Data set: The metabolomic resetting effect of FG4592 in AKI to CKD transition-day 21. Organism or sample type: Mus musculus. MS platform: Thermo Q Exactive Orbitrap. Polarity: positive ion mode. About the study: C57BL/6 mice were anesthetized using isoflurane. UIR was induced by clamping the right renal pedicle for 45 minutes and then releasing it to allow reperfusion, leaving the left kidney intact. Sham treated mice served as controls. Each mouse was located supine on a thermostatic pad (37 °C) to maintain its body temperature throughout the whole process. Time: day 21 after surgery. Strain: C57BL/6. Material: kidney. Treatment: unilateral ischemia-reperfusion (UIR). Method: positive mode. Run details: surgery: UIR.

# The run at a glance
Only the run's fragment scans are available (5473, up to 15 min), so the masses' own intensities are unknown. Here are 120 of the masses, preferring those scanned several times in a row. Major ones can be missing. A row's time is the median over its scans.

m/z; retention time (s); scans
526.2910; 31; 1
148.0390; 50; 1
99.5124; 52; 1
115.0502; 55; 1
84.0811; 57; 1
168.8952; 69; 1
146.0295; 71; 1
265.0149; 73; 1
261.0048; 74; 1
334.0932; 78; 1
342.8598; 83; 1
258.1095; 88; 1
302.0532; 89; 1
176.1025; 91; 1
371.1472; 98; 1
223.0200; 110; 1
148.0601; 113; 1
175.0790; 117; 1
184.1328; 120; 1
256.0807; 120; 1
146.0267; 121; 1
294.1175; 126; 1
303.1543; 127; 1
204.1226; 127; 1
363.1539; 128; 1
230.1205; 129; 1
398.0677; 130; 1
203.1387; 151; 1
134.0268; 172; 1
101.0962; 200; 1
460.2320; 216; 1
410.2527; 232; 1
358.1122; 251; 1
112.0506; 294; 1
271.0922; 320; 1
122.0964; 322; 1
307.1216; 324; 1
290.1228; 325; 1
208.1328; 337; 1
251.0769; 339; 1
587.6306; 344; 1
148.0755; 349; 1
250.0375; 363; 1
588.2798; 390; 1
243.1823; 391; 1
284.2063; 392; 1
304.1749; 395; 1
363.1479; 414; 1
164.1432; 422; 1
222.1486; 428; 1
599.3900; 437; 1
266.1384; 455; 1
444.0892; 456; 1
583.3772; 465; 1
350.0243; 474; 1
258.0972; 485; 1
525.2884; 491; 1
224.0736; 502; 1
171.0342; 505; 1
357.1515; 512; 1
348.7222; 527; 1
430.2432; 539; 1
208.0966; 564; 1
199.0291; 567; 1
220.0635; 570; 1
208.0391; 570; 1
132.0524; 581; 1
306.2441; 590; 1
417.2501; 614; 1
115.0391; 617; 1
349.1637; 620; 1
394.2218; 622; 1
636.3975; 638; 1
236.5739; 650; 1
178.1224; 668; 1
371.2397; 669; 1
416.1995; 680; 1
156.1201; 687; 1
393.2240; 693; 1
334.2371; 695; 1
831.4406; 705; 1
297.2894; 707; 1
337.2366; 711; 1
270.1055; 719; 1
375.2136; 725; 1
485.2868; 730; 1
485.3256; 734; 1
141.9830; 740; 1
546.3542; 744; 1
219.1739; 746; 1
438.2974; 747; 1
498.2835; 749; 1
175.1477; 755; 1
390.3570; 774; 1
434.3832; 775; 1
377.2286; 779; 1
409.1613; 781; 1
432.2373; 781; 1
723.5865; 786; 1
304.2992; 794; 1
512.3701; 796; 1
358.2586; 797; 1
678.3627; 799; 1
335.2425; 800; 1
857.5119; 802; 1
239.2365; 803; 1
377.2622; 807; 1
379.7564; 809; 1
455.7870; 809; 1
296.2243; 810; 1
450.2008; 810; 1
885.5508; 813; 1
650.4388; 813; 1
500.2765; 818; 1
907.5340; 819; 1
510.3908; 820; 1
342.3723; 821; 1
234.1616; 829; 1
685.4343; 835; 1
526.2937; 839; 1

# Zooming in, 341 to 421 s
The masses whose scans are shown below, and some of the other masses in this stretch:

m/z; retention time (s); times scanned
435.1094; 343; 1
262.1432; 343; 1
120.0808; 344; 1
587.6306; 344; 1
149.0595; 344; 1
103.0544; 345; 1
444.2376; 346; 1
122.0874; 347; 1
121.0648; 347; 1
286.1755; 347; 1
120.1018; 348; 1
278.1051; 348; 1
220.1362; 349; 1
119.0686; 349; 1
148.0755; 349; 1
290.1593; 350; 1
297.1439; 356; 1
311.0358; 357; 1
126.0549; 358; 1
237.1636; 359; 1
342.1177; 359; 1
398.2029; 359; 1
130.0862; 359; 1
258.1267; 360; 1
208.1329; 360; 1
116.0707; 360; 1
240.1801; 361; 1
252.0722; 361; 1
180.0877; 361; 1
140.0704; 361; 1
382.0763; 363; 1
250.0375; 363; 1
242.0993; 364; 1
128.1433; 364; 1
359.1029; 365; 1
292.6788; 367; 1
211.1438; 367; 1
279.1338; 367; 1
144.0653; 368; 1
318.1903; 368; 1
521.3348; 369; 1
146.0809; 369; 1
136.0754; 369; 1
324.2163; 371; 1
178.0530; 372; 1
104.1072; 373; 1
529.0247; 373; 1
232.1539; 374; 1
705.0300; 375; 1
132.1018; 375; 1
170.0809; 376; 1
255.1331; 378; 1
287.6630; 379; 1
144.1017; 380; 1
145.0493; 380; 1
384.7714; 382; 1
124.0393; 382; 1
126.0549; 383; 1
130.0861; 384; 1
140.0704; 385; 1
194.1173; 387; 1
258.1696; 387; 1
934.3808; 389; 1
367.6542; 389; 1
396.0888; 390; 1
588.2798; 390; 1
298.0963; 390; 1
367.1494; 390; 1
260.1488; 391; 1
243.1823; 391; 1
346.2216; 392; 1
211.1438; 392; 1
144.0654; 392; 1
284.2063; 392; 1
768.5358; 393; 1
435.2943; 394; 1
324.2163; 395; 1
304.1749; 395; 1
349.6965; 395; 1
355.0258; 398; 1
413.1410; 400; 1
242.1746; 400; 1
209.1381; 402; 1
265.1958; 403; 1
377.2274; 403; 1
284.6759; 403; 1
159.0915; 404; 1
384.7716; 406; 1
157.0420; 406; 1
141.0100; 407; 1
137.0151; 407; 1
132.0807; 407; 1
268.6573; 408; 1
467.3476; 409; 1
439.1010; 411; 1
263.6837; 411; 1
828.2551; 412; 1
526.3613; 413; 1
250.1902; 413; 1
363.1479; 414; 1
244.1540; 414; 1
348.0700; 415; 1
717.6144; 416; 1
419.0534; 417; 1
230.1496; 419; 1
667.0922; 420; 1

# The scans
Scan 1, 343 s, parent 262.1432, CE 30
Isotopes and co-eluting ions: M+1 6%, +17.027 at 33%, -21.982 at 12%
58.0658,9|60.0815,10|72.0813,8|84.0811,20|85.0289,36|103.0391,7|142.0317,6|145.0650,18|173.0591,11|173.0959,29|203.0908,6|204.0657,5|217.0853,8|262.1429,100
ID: Ion formula C15H20NO3+; adduct and structure open.
Fragment ions: m/z 262.1429 C15H20NO3+ (precursor); m/z 204.0657 C11H10NO3+ (C4H10 lost); m/z 173.0959 C12H13O+ (C3H7NO2 lost); m/z 173.0591 C11H9O2+ (C4H11NO lost); m/z 145.0650 C10H9O+; m/z 103.0391 C4H7O3+; m/z 85.0289 C4H5O2+; m/z 84.0811 C5H10N+; m/z 72.0813 C4H10N+; m/z 60.0815 C3H10N+; m/z 58.0658 C3H8N+

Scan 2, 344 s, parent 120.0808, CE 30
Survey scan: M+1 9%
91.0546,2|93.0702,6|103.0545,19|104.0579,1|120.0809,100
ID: Ion formula C8H10N+; adduct and structure open.
Fragment ions: m/z 120.0809 C8H10N+ (precursor); m/z 103.0545 C8H7+ (NH3 lost); m/z 93.0702 C7H9+ (HCN lost); m/z 91.0546 C7H7+ (CH3N lost)

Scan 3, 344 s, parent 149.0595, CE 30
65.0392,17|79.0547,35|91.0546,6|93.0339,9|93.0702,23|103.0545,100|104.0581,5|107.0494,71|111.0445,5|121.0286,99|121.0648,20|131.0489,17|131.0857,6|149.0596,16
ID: Ion formula C9H9O2+; adduct and structure open.
Fragment ions: m/z 149.0596 C9H9O2+ (precursor); m/z 131.0489 C9H7O+ (H2O lost); m/z 121.0648 C8H9O+ (CO lost); m/z 121.0286 C7H5O2+ (C2H4 lost); m/z 111.0445 C6H7O2+ (C3H2 lost); m/z 107.0494 C7H7O+ (C2H2O lost); m/z 103.0545 C8H7+ (CH2O2 lost); m/z 93.0702 C7H9+ (C2O2 lost); m/z 93.0339 C6H5O+ (C3H4O lost); m/z 91.0546 C7H7+ (C2H2O2 lost); m/z 79.0547 C6H7+ (C3H2O2 lost); m/z 65.0392 C5H5+ (C4H4O2 lost)

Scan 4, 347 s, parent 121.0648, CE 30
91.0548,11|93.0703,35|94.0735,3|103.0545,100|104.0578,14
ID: Ion formula C8H9O+; adduct and structure open.
Fragment ions: m/z 103.0545 C8H7+ (H2O lost); m/z 93.0703 C7H9+ (CO lost); m/z 91.0548 C7H7+ (CH2O lost)

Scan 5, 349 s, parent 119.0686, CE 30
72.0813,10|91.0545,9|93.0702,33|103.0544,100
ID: No formula scored well. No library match. The spectrum may be mixed.

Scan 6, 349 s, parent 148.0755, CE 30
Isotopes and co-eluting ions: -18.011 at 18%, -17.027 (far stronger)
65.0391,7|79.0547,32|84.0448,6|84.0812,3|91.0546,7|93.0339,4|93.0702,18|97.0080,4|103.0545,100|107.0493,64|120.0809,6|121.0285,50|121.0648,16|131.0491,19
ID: Ion formula C9H10NO+; adduct and structure open.
Fragment ions: m/z 131.0491 C9H7O+ (NH3 lost); m/z 121.0648 C8H9O+ (HCN lost); m/z 120.0809 C8H10N+ (CO lost); m/z 107.0493 C7H7O+ (C2H3N lost); m/z 103.0545 C8H7+ (CH3NO lost); m/z 93.0702 C7H9+ (C2HNO lost); m/z 93.0339 C6H5O+ (C3H5N lost); m/z 91.0546 C7H7+ (C2H3NO lost); m/z 84.0448 C4H6NO+ (C5H4 lost); m/z 79.0547 C6H7+ (C3H3NO lost); m/z 65.0391 C5H5+ (C4H5NO lost)
Chance of each structure for C9H11NO2 [M+H-H2O]+: Phenylalanine, NC(Cc1ccccc1)C(=O)O, p=0.38; 3-amino-3-phenylpropionic acid, NC(CC(=O)O)c1ccccc1, p=0.07; other, p=0.55

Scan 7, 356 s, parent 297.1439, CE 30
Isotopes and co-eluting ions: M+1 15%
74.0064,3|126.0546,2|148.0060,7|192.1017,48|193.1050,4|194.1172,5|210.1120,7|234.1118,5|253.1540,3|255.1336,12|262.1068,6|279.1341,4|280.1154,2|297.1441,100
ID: Best ion formula, uncertain: C14H21N2O5+. Another ion of the same compound would help confirm this.
Fragment ions: m/z 297.1441 C14H21N2O5+ (precursor); m/z 279.1341 C14H19N2O4+ (H2O lost); m/z 255.1336 C12H19N2O4+ (C2H2O lost); m/z 210.1120 C11H16NO3+ (C3H5NO2 lost); m/z 194.1172 C11H16NO2+; m/z 192.1017 C11H14NO2+; m/z 126.0546 C6H8NO2+

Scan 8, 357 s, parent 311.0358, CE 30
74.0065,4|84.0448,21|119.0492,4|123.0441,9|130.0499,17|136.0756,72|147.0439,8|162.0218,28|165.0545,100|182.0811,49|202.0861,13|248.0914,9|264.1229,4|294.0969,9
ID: Low-mass fragments fit 123.0441 C7H7O2+, 84.0448 C4H6NO+. Commonly read as 84.0448 (glutamate or glutamine fragment), though other structures fit. Candidate ion formulas, none certain: C9H15N2O6S2+ 0.28; C11H12N4O3PS+ 0.09. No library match. The spectrum may be mixed.

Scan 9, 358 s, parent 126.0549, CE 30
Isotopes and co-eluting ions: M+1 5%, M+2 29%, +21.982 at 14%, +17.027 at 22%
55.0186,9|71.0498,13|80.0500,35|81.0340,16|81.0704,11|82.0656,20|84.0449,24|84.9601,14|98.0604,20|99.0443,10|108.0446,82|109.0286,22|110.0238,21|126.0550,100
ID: Ion formula C6H8NO2+; adduct and structure open.
Fragment ions: m/z 126.0550 C6H8NO2+ (precursor); m/z 110.0238 C5H4NO2+ (CH4 lost); m/z 109.0286 C6H5O2+ (NH3 lost); m/z 108.0446 C6H6NO+ (H2O lost); m/z 99.0443 C5H7O2+ (HCN lost); m/z 98.0604 C5H8NO+ (CO lost); m/z 84.0449 C4H6NO+ (C2H2O lost); m/z 82.0656 C5H8N+ (CO2 lost); m/z 81.0340 C5H5O+ (CH3NO lost); m/z 80.0500 C5H6N+ (CH2O2 lost); m/z 71.0498 C4H7O+ (C2HNO lost); m/z 55.0186 C3H3O+ (C3H5NO lost)

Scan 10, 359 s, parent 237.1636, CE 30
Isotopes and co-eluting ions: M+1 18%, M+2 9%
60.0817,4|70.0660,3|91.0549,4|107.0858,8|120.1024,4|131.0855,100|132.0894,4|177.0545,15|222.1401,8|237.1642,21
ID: Ion formula C18H21+; adduct and structure open.
Fragment ions: m/z 237.1642 C18H21+ (precursor); m/z 131.0855 C10H11+; m/z 107.0858 C8H11+; m/z 91.0549 C7H7+
Chance of each structure: 1,1-bis(3,5-dimethylphenyl)ethanol, Cc1cc(C)cc(C(C)(O)c2cc(C)cc(C)c2)c1 as [M+H-H2O]+, p=0.08; 4-[1-(3,4-dimethylphenyl)ethenyl]-1,2-dimethylbenzene, C=C(c1ccc(C)c(C)c1)c1ccc(C)c(C)c1 as [M+H]+, p=0.05; 1-[1-(3,5-dimethylphenyl)ethenyl]-3,5-dimethylbenzene, C=C(c1cc(C)cc(C)c1)c1cc(C)cc(C)c1 as [M+H]+, p=0.04; 1,1-bis(2,5-dimethylphenyl)ethanol, Cc1ccc(C)c(C(C)(O)c2cc(C)ccc2C)c1 as [M+H-H2O]+, p=0.03; other, p=0.80

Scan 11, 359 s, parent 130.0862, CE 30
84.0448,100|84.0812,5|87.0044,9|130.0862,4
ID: Ion formula C6H12NO2+; adduct and structure open.
Fragment ions: m/z 130.0862 C6H12NO2+ (precursor); m/z 84.0812 C5H10N+ (CH2O2 lost); m/z 84.0448 C4H6NO+ (C2H6O lost)

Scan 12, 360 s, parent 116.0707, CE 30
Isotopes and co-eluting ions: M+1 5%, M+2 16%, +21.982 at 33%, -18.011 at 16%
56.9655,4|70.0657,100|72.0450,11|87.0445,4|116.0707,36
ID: Ion formula C5H10NO2+; adduct and structure open. Class: Carboxylic acids and derivatives. Possibly formed in the source.
Fragment ions: m/z 116.0707 C5H10NO2+ (precursor); m/z 72.0450 C3H6NO+ (C2H4O lost); m/z 70.0657 C4H8N+ (CH2O2 lost)

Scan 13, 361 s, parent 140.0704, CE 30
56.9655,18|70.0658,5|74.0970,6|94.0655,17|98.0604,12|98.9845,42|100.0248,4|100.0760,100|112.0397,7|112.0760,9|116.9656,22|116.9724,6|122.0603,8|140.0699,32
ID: Ion formula C7H10NO2+; adduct and structure open.
Fragment ions: m/z 140.0699 C7H10NO2+ (precursor); m/z 122.0603 C7H8NO+ (H2O lost); m/z 112.0760 C6H10NO+ (CO lost); m/z 112.0397 C5H6NO2+ (C2H4 lost); m/z 98.0604 C5H8NO+ (C2H2O lost); m/z 94.0655 C6H8N+ (CH2O2 lost); m/z 70.0658 C4H8N+ (C3H2O2 lost)

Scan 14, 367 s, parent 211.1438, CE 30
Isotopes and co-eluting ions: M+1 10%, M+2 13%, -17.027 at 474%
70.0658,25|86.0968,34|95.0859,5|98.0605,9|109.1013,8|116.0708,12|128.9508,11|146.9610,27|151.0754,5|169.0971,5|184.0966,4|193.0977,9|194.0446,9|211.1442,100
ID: Ion formula C11H19N2O2+; adduct and structure open. Class: Carboxylic acids and derivatives.
Fragment ions: m/z 211.1442 C11H19N2O2+ (precursor); m/z 169.0971 C8H13N2O2+ (C3H6 lost); m/z 151.0754 C9H11O2+ (C2H8N2 lost); m/z 116.0708 C5H10NO2+ (C6H9N lost); m/z 109.1013 C8H13+; m/z 98.0605 C5H8NO+; m/z 95.0859 C7H11+; m/z 86.0968 C5H12N+; m/z 70.0658 C4H8N+

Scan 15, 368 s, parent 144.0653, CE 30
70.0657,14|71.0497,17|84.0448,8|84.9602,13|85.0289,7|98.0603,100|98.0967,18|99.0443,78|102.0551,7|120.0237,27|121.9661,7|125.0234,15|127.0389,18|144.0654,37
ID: Ion formula C6H10NO3+; adduct and structure open.
Fragment ions: m/z 144.0654 C6H10NO3+ (precursor); m/z 127.0389 C6H7O3+ (NH3 lost); m/z 102.0551 C4H8NO2+ (C2H2O lost); m/z 99.0443 C5H7O2+ (CH3NO lost); m/z 98.0603 C5H8NO+ (CH2O2 lost); m/z 85.0289 C4H5O2+ (C2H5NO lost); m/z 84.0448 C4H6NO+ (C2H4O2 lost); m/z 71.0497 C4H7O+ (C2H3NO2 lost); m/z 70.0657 C4H8N+ (C2H2O3 lost)

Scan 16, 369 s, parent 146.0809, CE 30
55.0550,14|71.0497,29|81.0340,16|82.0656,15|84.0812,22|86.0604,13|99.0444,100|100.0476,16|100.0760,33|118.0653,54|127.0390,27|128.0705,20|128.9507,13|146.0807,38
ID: Ion formula C6H12NO3+; adduct and structure open.
Fragment ions: m/z 146.0807 C6H12NO3+ (precursor); m/z 128.0705 C6H10NO2+ (H2O lost); m/z 100.0760 C5H10NO+ (CH2O2 lost); m/z 99.0444 C5H7O2+ (CH5NO lost); m/z 86.0604 C4H8NO+ (C2H4O2 lost); m/z 84.0812 C5H10N+ (CH2O3 lost); m/z 82.0656 C5H8N+ (CH2O2 + H2O lost); m/z 81.0340 C5H5O+; m/z 71.0497 C4H7O+ (C2H5NO2 lost); m/z 55.0550 C4H7+ (C2H5NO3 lost)

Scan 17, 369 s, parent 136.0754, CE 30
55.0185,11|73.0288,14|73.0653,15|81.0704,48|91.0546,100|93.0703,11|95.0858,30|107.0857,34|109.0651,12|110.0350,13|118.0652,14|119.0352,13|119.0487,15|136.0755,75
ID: Ion formula C8H10NO+; adduct and structure open.
Fragment ions: m/z 136.0755 C8H10NO+ (precursor); m/z 119.0487 C8H7O+ (NH3 lost); m/z 118.0652 C8H8N+ (H2O lost); m/z 109.0651 C7H9O+ (HCN lost); m/z 93.0703 C7H9+ (HNCO lost); m/z 91.0546 C7H7+ (CH3NO lost); m/z 81.0704 C6H9+ (C2HNO lost); m/z 55.0185 C3H3O+ (C5H7N lost)

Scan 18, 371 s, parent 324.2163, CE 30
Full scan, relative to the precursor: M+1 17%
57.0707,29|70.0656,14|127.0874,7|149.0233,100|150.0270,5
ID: C18H30NO4+; most likely C18H26O4 as [M+NH4]+. No structure assigned. Class: Benzene and substituted derivatives.
Fragment ions: m/z 149.0233 C8H5O3+; m/z 57.0707 C4H9+

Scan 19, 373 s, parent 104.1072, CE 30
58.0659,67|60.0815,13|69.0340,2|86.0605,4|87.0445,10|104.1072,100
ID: Ion formula C5H14NO+; adduct and structure open. Class: Organonitrogen compounds.
Fragment ions: m/z 104.1072 C5H14NO+ (precursor); m/z 60.0815 C3H10N+ (C2H4O lost); m/z 58.0659 C3H8N+ (C2H6O lost)

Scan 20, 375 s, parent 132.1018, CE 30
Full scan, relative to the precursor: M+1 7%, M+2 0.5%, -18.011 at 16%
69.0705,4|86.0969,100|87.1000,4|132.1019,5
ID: C6H14NO2+; most likely C6H13NO2 as [M+H]+. No structure assigned. Class: Carboxylic acids and derivatives.
Fragment ions: m/z 132.1019 C6H14NO2+ (precursor); m/z 86.0969 C5H12N+ (CH2O2 lost)
Chance of each structure for C6H13NO2 [M+H]+: Leucine, CC(C)CC(N)C(=O)O, p=0.06; Isoleucine, CCC(C)C(N)C(=O)O, p=0.06; Norleucine, CCCCC(N)C(=O)O, p=0.04; other, p=0.84

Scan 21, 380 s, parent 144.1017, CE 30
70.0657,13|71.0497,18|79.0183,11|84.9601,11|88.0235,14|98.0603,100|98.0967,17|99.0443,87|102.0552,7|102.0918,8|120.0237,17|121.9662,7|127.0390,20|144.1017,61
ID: Ion formula C7H14NO2+; adduct and structure open.
Fragment ions: m/z 144.1017 C7H14NO2+ (precursor); m/z 102.0918 C5H12NO+ (C2H2O lost); m/z 102.0552 C4H8NO2+ (C3H6 lost); m/z 99.0443 C5H7O2+ (C2H7N lost); m/z 98.0967 C6H12N+ (CH2O2 lost); m/z 98.0603 C5H8NO+ (C2H6O lost); m/z 79.0183 C5H3O+; m/z 71.0497 C4H7O+ (C3H7NO lost); m/z 70.0657 C4H8N+ (C3H6O2 lost)

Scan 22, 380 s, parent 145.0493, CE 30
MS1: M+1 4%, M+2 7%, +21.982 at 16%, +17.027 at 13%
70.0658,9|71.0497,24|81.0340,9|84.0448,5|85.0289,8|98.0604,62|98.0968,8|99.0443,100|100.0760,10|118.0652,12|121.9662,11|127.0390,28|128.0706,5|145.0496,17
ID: Ion formula C6H9O4+; adduct and structure open.
Fragment ions: m/z 145.0496 C6H9O4+ (precursor); m/z 127.0390 C6H7O3+ (H2O lost); m/z 99.0443 C5H7O2+ (CH2O2 lost); m/z 85.0289 C4H5O2+ (C2H4O2 lost); m/z 81.0340 C5H5O+ (CH2O2 + H2O lost); m/z 71.0497 C4H7O+ (C2H2O3 lost)

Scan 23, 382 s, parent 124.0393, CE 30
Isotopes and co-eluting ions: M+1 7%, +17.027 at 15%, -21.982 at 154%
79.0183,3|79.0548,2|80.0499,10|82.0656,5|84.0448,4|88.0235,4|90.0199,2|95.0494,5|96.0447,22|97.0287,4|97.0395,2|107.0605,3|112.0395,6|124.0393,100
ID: Ion formula C6H6NO2+; adduct and structure open.
Fragment ions: m/z 124.0393 C6H6NO2+ (precursor); m/z 97.0287 C5H5O2+ (HCN lost); m/z 96.0447 C5H6NO+ (CO lost); m/z 80.0499 C5H6N+ (CO2 lost); m/z 79.0183 C5H3O+ (CH3NO lost)

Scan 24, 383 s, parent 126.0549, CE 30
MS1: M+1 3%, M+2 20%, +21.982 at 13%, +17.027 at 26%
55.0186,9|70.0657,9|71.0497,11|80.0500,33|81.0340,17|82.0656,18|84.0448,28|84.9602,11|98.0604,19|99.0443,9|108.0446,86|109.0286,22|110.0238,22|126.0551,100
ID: Ion formula C6H8NO2+; adduct and structure open.
Fragment ions: m/z 126.0551 C6H8NO2+ (precursor); m/z 110.0238 C5H4NO2+ (CH4 lost); m/z 109.0286 C6H5O2+ (NH3 lost); m/z 108.0446 C6H6NO+ (H2O lost); m/z 99.0443 C5H7O2+ (HCN lost); m/z 98.0604 C5H8NO+ (CO lost); m/z 84.0448 C4H6NO+ (C2H2O lost); m/z 82.0656 C5H8N+ (CO2 lost); m/z 81.0340 C5H5O+ (CH3NO lost); m/z 80.0500 C5H6N+ (CH2O2 lost); m/z 71.0497 C4H7O+ (C2HNO lost); m/z 70.0657 C4H8N+ (C2O2 lost); m/z 55.0186 C3H3O+ (C3H5NO lost)

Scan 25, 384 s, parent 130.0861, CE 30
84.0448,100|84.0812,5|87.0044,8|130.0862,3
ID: Ion formula C6H12NO2+; adduct and structure open.
Fragment ions: m/z 130.0862 C6H12NO2+ (precursor); m/z 84.0812 C5H10N+ (CH2O2 lost); m/z 84.0448 C4H6NO+ (C2H6O lost)

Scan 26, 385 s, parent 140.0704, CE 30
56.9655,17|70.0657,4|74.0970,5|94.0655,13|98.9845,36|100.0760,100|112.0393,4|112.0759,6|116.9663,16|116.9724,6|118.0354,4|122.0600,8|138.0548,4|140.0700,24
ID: Ion formula C7H10NO2+; adduct and structure open.
Fragment ions: m/z 140.0700 C7H10NO2+ (precursor); m/z 122.0600 C7H8NO+ (H2O lost); m/z 112.0759 C6H10NO+ (CO lost); m/z 112.0393 C5H6NO2+ (C2H4 lost); m/z 94.0655 C6H8N+ (CH2O2 lost)

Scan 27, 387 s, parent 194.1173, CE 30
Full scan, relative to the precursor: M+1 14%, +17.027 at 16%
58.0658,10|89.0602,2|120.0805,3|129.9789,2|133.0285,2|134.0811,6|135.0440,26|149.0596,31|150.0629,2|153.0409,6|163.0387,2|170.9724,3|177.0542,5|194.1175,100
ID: Ion formula C11H16NO2+; adduct and structure open.
Fragment ions: m/z 194.1175 C11H16NO2+ (precursor); m/z 149.0596 C9H9O2+ (C2H7N lost); m/z 135.0440 C8H7O2+ (C3H9N lost); m/z 120.0805 C8H10N+ (C3H6O2 lost); m/z 58.0658 C3H8N+

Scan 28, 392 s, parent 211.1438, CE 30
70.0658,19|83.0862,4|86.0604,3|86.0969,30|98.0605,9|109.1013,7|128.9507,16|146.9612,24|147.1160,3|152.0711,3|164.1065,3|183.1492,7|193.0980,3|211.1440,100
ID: C11H19N2O2+; most likely C11H18N2O2 as [M+H]+. No structure assigned. Class: Carboxylic acids and derivatives.
Fragment ions: m/z 211.1440 C11H19N2O2+ (precursor); m/z 183.1492 C10H19N2O+ (CO lost); m/z 164.1065 C10H14NO+ (CH5NO lost); m/z 152.0711 C8H10NO2+ (C3H9N lost); m/z 109.1013 C8H13+; m/z 98.0605 C5H8NO+; m/z 86.0969 C5H12N+; m/z 86.0604 C4H8NO+; m/z 83.0862 C6H11+; m/z 70.0658 C4H8N+
Chance of each structure for C11H18N2O2 [M+H]+: Cyclo(proline-leucine), CC(C)CC1NC(=O)C2CCCN2C1=O, p=0.11; other, p=0.89

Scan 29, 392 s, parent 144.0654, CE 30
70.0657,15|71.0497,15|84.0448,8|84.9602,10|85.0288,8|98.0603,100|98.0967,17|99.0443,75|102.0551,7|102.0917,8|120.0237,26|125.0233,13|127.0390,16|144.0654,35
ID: Ion formula C6H10NO3+; adduct and structure open.
Fragment ions: m/z 144.0654 C6H10NO3+ (precursor); m/z 127.0390 C6H7O3+ (NH3 lost); m/z 102.0551 C4H8NO2+ (C2H2O lost); m/z 99.0443 C5H7O2+ (CH3NO lost); m/z 98.0603 C5H8NO+ (CH2O2 lost); m/z 85.0288 C4H5O2+ (C2H5NO lost); m/z 84.0448 C4H6NO+ (C2H4O2 lost); m/z 71.0497 C4H7O+ (C2H3NO2 lost); m/z 70.0657 C4H8N+ (C2H2O3 lost)

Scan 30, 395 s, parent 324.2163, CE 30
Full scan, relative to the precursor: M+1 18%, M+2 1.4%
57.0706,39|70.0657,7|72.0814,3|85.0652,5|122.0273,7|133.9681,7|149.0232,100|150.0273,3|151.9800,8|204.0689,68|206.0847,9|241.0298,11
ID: Ion formula C18H30NO4+; adduct and structure open.
Fragment ions: m/z 149.0232 C8H5O3+; m/z 85.0652 C5H9O+; m/z 57.0706 C4H9+

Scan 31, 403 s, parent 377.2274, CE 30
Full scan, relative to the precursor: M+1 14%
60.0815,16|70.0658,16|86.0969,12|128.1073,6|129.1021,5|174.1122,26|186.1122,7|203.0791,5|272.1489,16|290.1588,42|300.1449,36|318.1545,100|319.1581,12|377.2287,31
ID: Losses from the precursor: C3H9N to 318.1545. Low-mass fragments fit 129.1021 C6H13N2O+, 128.1073 C7H14NO+, 86.0969 C5H12N+, 70.0658 C4H8N+. Commonly read as 70.0658 (proline immonium), though other structures fit. No formula scored well. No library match.

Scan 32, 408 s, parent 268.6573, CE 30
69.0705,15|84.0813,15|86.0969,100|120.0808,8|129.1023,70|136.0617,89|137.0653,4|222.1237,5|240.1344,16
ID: No formula scored well. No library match.

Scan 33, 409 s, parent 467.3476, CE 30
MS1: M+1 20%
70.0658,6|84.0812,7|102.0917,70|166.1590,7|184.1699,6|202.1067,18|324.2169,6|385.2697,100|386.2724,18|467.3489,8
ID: Candidate ion formulas, none certain: C26H47N2O5+ 0.69. Assuming C26H47N2O5+: assigned ions: 385.2697 C20H37N2O5+, 324.2169 C18H30NO4+, 184.1699 C11H22NO+, 166.1590 C11H20N+, 102.0917 C5H12NO+, 84.0812 C5H10N+, 70.0658 C4H8N+. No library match.

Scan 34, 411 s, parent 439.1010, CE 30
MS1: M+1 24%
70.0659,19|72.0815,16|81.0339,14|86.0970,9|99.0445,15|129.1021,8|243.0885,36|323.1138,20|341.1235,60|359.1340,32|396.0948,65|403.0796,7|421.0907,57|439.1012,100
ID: C17H20N4O8P+; most likely C17H19N4O8P as [M+H]+. No structure assigned. Class: Pteridines and derivatives.
Fragment ions: m/z 439.1012 C17H20N4O8P+ (precursor); m/z 421.0907 C17H18N4O7P+ (H2O lost); m/z 403.0796 C17H16N4O6P+ (2 H2O lost); m/z 243.0885 C12H11N4O2+; m/z 129.1021 C6H13N2O+; m/z 99.0445 C5H7O2+; m/z 86.0970 C5H12N+; m/z 81.0339 C5H5O+; m/z 72.0815 C4H10N+; m/z 70.0659 C4H8N+
Chance of each structure: Cc1cc2nc3c(O)nc(=O)nc-3n(CC(O)C(O)C3COP(=O)(O)O3)c2cc1C as [M+H]+, p=0.17; flavin mononucleotide, Cc1cc2nc3c(O)nc(=O)nc-3n(CC(O)C(O)C(O)COP(=O)(O)O)c2cc1C as [M+H-H2O]+, p=0.04; other, p=0.79

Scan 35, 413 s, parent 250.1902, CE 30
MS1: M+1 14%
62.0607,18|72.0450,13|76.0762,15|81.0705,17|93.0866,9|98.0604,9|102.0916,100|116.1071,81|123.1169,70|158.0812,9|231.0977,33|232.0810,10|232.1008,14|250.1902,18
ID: Low-mass fragments fit 123.1169 C9H15+, 116.1071 C6H14NO+, 102.0916 C5H12NO+, 98.0604 C5H8NO+, 81.0705 C6H9+, 76.0762 C3H10NO+, 72.0450 C3H6NO+, 62.0607 C2H8NO+. Candidate ion formulas, none certain: C14H24N3O+ 0.23. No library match.

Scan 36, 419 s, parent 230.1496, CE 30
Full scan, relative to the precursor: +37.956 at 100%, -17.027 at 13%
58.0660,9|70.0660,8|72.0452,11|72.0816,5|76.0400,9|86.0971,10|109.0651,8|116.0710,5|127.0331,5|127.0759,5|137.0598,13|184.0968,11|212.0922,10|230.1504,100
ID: Low-mass fragments fit 127.0759 C7H11O2+, 116.0710 C5H10NO2+, 109.0651 C7H9O+, 86.0971 C5H12N+, 76.0400 C2H6NO2+. Commonly read as 86.0971 (leucine or isoleucine immonium), though other structures fit. No formula scored well. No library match.

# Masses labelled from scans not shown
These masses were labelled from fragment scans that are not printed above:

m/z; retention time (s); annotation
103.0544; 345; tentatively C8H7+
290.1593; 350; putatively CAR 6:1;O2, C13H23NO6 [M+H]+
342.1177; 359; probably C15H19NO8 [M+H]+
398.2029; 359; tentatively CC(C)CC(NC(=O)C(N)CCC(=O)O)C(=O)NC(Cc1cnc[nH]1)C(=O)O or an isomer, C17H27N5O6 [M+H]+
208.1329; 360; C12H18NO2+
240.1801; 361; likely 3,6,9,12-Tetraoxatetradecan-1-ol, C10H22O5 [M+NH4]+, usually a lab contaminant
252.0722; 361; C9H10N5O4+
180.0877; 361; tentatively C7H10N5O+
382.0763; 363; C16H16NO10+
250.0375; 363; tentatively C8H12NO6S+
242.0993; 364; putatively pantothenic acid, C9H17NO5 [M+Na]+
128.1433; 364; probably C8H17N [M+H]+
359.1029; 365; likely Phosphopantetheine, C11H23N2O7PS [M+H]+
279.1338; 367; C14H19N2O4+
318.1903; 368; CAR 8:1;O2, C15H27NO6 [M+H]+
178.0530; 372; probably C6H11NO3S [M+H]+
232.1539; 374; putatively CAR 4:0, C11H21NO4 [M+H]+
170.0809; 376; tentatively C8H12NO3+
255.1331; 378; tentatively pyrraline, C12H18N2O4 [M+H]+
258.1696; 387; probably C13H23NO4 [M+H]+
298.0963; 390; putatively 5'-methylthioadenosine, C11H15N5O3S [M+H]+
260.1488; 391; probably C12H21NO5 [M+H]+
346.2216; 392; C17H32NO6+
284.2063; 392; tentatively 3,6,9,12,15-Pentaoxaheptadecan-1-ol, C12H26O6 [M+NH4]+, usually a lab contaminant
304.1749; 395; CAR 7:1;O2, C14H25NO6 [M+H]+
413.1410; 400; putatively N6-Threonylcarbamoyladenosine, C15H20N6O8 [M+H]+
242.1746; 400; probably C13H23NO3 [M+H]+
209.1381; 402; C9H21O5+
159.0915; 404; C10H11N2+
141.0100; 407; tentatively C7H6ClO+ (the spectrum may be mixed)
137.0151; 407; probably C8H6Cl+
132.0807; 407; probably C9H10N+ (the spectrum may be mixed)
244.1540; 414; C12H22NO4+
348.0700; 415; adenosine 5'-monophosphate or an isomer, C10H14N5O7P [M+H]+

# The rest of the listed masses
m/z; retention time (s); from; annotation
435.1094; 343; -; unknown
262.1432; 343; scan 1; C15H20NO3+
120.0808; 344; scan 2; C8H10N+
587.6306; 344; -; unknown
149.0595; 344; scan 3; C9H9O2+
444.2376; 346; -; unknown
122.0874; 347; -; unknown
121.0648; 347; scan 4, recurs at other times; C8H9O+ (perhaps background, or a peak's tail)
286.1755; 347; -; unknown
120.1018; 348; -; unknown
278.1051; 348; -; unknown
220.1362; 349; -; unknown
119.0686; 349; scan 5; unknown
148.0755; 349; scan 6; C9H10NO+
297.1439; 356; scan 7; tentatively C14H21N2O5+
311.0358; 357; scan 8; unknown
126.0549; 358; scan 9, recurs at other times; C6H8NO2+ (perhaps background, or a peak's tail)
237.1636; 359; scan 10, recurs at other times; C18H21+ (perhaps background, or a peak's tail)
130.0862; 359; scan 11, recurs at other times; C6H12NO2+ (perhaps background, or a peak's tail)
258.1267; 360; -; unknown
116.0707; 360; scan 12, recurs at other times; C5H10NO2+ (perhaps background, or a peak's tail)
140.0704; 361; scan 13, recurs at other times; C7H10NO2+ (perhaps background, or a peak's tail)
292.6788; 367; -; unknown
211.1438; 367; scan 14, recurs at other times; C11H19N2O2+ (perhaps background, or a peak's tail)
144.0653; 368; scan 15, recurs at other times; C6H10NO3+ (perhaps background, or a peak's tail)
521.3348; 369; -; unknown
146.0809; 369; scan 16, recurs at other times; C6H12NO3+ (perhaps background, or a peak's tail)
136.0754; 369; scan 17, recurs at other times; C8H10NO+ (perhaps background, or a peak's tail)
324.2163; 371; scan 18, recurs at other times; probably C18H26O4 [M+NH4]+ (perhaps background, or a peak's tail)
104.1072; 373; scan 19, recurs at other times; C5H14NO+ (perhaps background, or a peak's tail)
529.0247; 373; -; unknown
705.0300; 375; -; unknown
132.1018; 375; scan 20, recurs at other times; probably C6H13NO2 [M+H]+ (perhaps background, or a peak's tail)
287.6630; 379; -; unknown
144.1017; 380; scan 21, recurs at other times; C7H14NO2+ (perhaps background, or a peak's tail)
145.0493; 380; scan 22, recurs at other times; C6H9O4+ (perhaps background, or a peak's tail)
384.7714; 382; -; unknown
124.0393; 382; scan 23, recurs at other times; C6H6NO2+ (perhaps background, or a peak's tail)
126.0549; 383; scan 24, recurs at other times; C6H8NO2+ (perhaps background, or a peak's tail)
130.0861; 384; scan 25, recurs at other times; C6H12NO2+ (perhaps background, or a peak's tail)
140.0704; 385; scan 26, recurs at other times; C7H10NO2+ (perhaps background, or a peak's tail)
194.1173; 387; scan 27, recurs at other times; C11H16NO2+ (perhaps background, or a peak's tail)
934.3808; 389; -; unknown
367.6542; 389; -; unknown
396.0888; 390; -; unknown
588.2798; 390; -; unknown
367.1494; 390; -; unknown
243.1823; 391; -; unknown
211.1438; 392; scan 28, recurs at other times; probably C11H18N2O2 [M+H]+ (perhaps background, or a peak's tail)
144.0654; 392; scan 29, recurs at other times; C6H10NO3+ (perhaps background, or a peak's tail)
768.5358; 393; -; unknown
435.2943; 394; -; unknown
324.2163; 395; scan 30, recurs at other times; C18H30NO4+ (perhaps background, or a peak's tail)
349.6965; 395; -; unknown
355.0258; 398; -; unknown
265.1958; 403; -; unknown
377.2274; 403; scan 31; unknown
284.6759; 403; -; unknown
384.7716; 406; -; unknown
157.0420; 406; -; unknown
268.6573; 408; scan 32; unknown
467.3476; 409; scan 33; unknown
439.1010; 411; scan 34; probably C17H19N4O8P [M+H]+
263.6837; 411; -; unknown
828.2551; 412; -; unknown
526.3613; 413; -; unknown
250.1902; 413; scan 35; unknown
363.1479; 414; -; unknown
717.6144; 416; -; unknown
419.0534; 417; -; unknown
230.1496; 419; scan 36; unknown
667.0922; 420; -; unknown